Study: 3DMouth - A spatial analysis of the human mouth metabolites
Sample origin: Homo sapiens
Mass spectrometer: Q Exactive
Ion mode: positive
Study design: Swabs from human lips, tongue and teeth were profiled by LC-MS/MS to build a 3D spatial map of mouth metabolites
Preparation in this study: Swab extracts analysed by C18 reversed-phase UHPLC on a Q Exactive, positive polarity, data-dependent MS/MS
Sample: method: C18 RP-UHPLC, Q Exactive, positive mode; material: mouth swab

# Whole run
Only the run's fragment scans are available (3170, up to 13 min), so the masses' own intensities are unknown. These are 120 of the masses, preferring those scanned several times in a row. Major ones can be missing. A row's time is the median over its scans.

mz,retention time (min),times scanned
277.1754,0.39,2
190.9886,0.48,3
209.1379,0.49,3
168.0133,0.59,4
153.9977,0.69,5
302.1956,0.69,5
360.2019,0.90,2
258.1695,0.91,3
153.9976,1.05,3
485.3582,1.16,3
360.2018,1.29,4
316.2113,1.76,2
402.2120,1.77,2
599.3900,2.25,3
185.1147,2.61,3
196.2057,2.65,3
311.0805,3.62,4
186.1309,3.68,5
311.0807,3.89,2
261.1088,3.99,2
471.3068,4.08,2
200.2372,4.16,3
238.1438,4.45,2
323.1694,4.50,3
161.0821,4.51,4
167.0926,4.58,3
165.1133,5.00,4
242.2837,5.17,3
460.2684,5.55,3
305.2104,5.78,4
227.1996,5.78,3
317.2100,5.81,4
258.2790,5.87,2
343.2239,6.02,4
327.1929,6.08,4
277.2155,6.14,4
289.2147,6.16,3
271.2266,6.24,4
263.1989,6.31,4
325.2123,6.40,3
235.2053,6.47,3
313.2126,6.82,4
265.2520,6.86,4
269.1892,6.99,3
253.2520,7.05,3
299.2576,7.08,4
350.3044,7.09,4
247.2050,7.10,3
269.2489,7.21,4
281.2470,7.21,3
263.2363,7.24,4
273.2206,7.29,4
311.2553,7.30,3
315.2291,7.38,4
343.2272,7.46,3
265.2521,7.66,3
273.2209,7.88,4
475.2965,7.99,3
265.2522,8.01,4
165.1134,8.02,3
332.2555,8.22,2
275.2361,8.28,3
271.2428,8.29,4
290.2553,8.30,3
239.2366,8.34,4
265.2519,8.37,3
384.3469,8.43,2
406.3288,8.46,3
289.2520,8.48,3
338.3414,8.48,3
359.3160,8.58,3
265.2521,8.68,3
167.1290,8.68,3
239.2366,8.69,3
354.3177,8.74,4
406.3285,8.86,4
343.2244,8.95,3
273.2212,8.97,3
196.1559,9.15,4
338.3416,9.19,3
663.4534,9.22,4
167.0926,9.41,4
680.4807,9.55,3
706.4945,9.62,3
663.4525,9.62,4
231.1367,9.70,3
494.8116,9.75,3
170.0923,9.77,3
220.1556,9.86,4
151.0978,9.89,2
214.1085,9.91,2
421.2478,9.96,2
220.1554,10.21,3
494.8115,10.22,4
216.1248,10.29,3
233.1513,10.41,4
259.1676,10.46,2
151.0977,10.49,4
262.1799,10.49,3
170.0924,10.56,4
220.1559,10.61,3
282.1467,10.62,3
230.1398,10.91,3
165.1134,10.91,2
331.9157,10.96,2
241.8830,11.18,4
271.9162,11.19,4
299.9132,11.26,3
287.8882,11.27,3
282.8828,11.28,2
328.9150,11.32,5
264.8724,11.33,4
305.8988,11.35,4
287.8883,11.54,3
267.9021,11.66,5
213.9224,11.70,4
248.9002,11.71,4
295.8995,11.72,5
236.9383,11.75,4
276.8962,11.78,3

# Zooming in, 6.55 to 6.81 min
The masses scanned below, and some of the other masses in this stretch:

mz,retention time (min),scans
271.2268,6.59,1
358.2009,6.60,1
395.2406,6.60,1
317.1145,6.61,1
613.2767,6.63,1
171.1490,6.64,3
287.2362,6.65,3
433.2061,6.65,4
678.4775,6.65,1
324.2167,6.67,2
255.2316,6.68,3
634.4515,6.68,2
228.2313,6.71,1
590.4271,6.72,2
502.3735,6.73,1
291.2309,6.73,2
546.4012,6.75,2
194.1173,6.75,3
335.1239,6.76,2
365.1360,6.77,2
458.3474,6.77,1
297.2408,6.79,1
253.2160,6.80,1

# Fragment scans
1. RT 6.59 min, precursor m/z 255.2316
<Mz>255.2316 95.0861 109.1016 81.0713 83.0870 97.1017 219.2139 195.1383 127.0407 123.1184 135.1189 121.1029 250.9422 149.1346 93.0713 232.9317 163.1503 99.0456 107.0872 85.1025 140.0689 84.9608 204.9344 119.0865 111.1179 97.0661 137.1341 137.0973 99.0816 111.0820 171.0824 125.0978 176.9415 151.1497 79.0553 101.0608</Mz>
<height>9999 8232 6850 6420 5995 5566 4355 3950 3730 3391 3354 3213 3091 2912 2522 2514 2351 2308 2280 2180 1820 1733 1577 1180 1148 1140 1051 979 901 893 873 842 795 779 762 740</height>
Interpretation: Ion formula probably C16H31O2+. May be an in-source fragment.

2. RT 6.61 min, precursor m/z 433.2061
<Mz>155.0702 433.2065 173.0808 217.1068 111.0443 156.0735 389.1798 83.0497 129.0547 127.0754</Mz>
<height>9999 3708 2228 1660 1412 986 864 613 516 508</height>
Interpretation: Tentatively 1,4,7,14,17,20-hexaoxacyclohexacosane-8,13,21,26-tetrone, O=C1CCCCC(=O)OCCOCCOC(=O)CCCCC(=O)OCCOCCO1 (C20H32O10, [M+H]+). Likely class: Carboxylic acids and derivatives.
Peak assignments:
- m/z 433.2065 C20H33O10+ (precursor)
- m/z 217.1068 C10H17O5+
- m/z 173.0808 C8H13O4+
- m/z 155.0702 C8H11O3+
- m/z 129.0547 C6H9O3+
- m/z 127.0754 C7H11O2+
- m/z 111.0443 C6H7O2+
- m/z 83.0497 C5H7O+
Possible structures for C20H32O10 [M+H]+ (probability):
- 1,4,7,14,17,20-hexaoxacyclohexacosane-8,13,21,26-tetrone, O=C1CCCCC(=O)OCCOCCOC(=O)CCCCC(=O)OCCOCCO1: 0.67
- none of these: 0.33

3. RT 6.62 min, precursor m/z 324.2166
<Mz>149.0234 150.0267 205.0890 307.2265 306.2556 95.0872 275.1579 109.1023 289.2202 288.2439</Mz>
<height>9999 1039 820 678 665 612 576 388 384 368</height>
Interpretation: Ion formula probably C18H30NO4+. Likely class: Benzene and substituted derivatives. This scan alone may not settle the call.
Peak assignments:
- m/z 149.0234 C8H5O3+

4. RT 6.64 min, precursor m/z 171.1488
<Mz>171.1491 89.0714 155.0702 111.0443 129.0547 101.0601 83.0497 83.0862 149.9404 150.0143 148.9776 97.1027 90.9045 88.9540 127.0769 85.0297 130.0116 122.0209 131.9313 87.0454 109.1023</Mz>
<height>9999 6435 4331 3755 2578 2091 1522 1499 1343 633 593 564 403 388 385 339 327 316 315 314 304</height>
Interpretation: C9H19N2O+; most likely C9H18N2O as [M+H]+. No structure assigned.

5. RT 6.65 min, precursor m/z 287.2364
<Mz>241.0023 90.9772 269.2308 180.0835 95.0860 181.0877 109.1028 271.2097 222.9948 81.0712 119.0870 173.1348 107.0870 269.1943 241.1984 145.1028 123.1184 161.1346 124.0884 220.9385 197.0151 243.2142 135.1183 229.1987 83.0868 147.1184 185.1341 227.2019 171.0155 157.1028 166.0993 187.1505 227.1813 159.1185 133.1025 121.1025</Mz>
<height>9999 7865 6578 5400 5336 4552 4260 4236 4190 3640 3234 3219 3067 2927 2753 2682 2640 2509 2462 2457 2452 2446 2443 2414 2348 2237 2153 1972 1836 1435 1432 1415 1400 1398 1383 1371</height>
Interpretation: By mass alone: 95.0860 C7H11+. No confident formula. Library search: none.

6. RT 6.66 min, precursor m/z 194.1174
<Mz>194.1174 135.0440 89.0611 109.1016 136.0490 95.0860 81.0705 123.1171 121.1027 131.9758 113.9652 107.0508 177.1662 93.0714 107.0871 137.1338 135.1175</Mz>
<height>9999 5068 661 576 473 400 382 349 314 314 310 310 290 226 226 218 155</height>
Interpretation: Composition C11H16NO2+; not identified further.
Peak assignments:
- m/z 194.1174 C11H16NO2+ (precursor)
- m/z 135.0440 C8H7O2+ (loss of C3H9N)
- m/z 123.1171 C9H15+ (loss of C2HNO2)
- m/z 109.1016 C8H13+ (loss of C3H3NO2)
- m/z 95.0860 C7H11+ (loss of C4H5NO2)
- m/z 81.0705 C6H9+ (loss of C5H7NO2)
Possible structures for C11H16NO2 [M]+ (probability):
- (4-carboxyphenyl)methyl-trimethylazanium, C[N+](C)(C)Cc1ccc(C(=O)O)cc1: 0.09
- C[N+](C)(C)CC(=O)c1ccc(O)cc1 (in silico): 0.05
- none of these: 0.86

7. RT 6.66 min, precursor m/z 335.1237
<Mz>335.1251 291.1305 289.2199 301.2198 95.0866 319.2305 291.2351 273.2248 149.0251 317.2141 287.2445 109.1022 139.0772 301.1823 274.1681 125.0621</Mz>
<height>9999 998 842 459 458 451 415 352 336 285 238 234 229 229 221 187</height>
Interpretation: Ion formula probably C19H20NaO4+. Another ion of the same compound would help confirm this.

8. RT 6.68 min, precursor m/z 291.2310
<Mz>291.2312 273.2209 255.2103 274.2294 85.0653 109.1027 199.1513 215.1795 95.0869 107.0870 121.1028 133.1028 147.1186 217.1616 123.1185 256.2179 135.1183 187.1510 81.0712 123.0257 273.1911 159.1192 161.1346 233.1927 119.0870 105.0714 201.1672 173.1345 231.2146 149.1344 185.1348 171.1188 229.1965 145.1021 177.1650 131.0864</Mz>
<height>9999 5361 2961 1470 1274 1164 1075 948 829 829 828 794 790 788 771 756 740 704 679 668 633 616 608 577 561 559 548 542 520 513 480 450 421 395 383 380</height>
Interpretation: Composition C19H31O2+; not identified further.

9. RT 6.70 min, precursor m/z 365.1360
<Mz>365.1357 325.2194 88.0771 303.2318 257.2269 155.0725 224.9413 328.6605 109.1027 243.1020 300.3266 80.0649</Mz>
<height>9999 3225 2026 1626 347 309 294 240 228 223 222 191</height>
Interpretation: Ion formula probably C20H22NaO5+. Another ion of the same compound would help confirm this.

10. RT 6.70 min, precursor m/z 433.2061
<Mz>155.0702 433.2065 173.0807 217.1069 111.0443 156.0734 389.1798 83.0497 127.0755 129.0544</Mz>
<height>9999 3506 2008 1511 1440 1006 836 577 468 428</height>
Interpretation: Tentatively 1,4,7,14,17,20-hexaoxacyclohexacosane-8,13,21,26-tetrone, O=C1CCCCC(=O)OCCOCCOC(=O)CCCCC(=O)OCCOCCO1 (C20H32O10, [M+H]+). Likely class: Carboxylic acids and derivatives.
Peak assignments:
- m/z 433.2065 C20H33O10+ (precursor)
- m/z 217.1069 C10H17O5+
- m/z 173.0807 C8H13O4+
- m/z 155.0702 C8H11O3+
- m/z 129.0544 C6H9O3+
- m/z 127.0755 C7H11O2+
- m/z 111.0443 C6H7O2+
- m/z 83.0497 C5H7O+
Possible structures for C20H32O10 [M+H]+ (probability):
- 1,4,7,14,17,20-hexaoxacyclohexacosane-8,13,21,26-tetrone, O=C1CCCCC(=O)OCCOCCOC(=O)CCCCC(=O)OCCOCCO1: 0.67
- none of these: 0.33

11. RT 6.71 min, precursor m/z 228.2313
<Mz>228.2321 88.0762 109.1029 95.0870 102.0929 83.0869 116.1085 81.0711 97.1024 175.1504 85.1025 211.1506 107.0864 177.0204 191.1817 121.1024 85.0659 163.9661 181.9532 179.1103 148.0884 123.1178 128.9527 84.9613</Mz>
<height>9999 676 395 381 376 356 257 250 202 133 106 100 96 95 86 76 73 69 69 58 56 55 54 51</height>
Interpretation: Composition C14H30NO+; not identified further. This scan alone may not settle the call.

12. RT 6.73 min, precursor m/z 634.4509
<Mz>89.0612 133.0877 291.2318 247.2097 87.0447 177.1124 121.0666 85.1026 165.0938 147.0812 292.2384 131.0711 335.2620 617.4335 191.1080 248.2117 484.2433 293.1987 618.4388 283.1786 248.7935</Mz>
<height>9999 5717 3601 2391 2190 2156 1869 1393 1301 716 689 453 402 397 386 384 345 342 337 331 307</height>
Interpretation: Composition C33H64NO10+; not identified further. This scan alone may not settle the call.

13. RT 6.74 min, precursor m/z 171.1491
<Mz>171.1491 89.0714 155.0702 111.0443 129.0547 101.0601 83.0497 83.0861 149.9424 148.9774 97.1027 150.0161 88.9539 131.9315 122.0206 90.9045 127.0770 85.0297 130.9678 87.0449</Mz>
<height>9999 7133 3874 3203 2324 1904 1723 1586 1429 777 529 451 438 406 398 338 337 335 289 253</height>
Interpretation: C9H19N2O+; most likely C9H18N2O as [M+H]+. No structure assigned.

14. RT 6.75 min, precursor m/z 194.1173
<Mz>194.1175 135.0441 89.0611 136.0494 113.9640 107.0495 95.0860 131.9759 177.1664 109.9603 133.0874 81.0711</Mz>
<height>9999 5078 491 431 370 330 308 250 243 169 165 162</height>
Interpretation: Composition C11H16NO2+; not identified further.
Peak assignments:
- m/z 194.1175 C11H16NO2+ (precursor)
- m/z 135.0441 C8H7O2+ (loss of C3H9N)
- m/z 107.0495 C7H7O+ (loss of C4H9NO)
- m/z 95.0860 C7H11+ (loss of C4H5NO2)

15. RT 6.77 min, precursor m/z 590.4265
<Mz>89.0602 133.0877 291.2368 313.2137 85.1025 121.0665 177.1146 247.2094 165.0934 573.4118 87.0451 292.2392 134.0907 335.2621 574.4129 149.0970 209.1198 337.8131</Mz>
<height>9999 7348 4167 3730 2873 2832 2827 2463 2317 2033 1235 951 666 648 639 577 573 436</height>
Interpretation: Ion formula probably C31H60NO9+. This scan alone may not settle the call.

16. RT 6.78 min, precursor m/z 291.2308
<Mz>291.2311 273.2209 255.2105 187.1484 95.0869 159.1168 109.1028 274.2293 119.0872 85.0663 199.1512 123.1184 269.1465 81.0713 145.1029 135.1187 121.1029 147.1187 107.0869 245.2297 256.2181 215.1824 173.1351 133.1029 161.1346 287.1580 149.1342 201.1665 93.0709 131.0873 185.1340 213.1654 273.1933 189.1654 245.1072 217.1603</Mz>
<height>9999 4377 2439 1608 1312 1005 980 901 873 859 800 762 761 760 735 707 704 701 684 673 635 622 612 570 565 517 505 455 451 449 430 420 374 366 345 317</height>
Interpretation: Losses from the precursor: H2O to 273.2209, 2 H2O to 255.2105. By mass alone: 159.1168 C12H15+. No confident formula. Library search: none.

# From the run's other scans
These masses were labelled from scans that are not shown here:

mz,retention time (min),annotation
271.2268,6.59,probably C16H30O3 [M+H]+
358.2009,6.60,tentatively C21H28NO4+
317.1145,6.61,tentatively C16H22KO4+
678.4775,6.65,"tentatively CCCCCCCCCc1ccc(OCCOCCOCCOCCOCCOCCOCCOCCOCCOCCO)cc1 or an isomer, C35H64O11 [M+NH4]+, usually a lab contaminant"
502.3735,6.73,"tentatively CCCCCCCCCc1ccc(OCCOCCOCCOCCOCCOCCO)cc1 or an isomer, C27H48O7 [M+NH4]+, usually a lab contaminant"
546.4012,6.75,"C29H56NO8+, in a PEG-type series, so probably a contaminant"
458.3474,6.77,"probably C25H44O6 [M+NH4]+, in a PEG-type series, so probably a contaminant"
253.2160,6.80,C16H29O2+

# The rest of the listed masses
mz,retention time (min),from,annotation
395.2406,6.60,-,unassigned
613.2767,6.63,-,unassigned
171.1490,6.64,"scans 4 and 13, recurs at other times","probably C9H18N2O [M+H]+ (perhaps background, or a peak's tail)"
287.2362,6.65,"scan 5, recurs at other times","unassigned (perhaps background, or a peak's tail)"
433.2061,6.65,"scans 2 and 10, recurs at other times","tentatively 1,4,7,14,17,20-hexaoxacyclohexacosane-8,13,21,26-tetrone, C20H32O10 [M+H]+, usually a lab contaminant (perhaps background, or a peak's tail)"
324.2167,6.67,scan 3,tentatively C18H30NO4+
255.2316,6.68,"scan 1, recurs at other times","tentatively C16H31O2+ (perhaps background, or a peak's tail)"
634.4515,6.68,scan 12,"probably C33H64NO10+, in a PEG-type series, so probably a contaminant"
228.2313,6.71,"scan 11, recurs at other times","probably C14H30NO+ (perhaps background, or a peak's tail)"
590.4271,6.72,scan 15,"tentatively C31H60NO9+, in a PEG-type series, so probably a contaminant"
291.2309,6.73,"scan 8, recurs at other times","probably C19H31O2+ (perhaps background, or a peak's tail)"
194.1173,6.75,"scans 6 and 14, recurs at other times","C11H16NO2+ (perhaps background, or a peak's tail)"
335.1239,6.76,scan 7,tentatively C19H20NaO4+
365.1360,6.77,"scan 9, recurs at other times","tentatively C20H22NaO5+ (perhaps background, or a peak's tail)"
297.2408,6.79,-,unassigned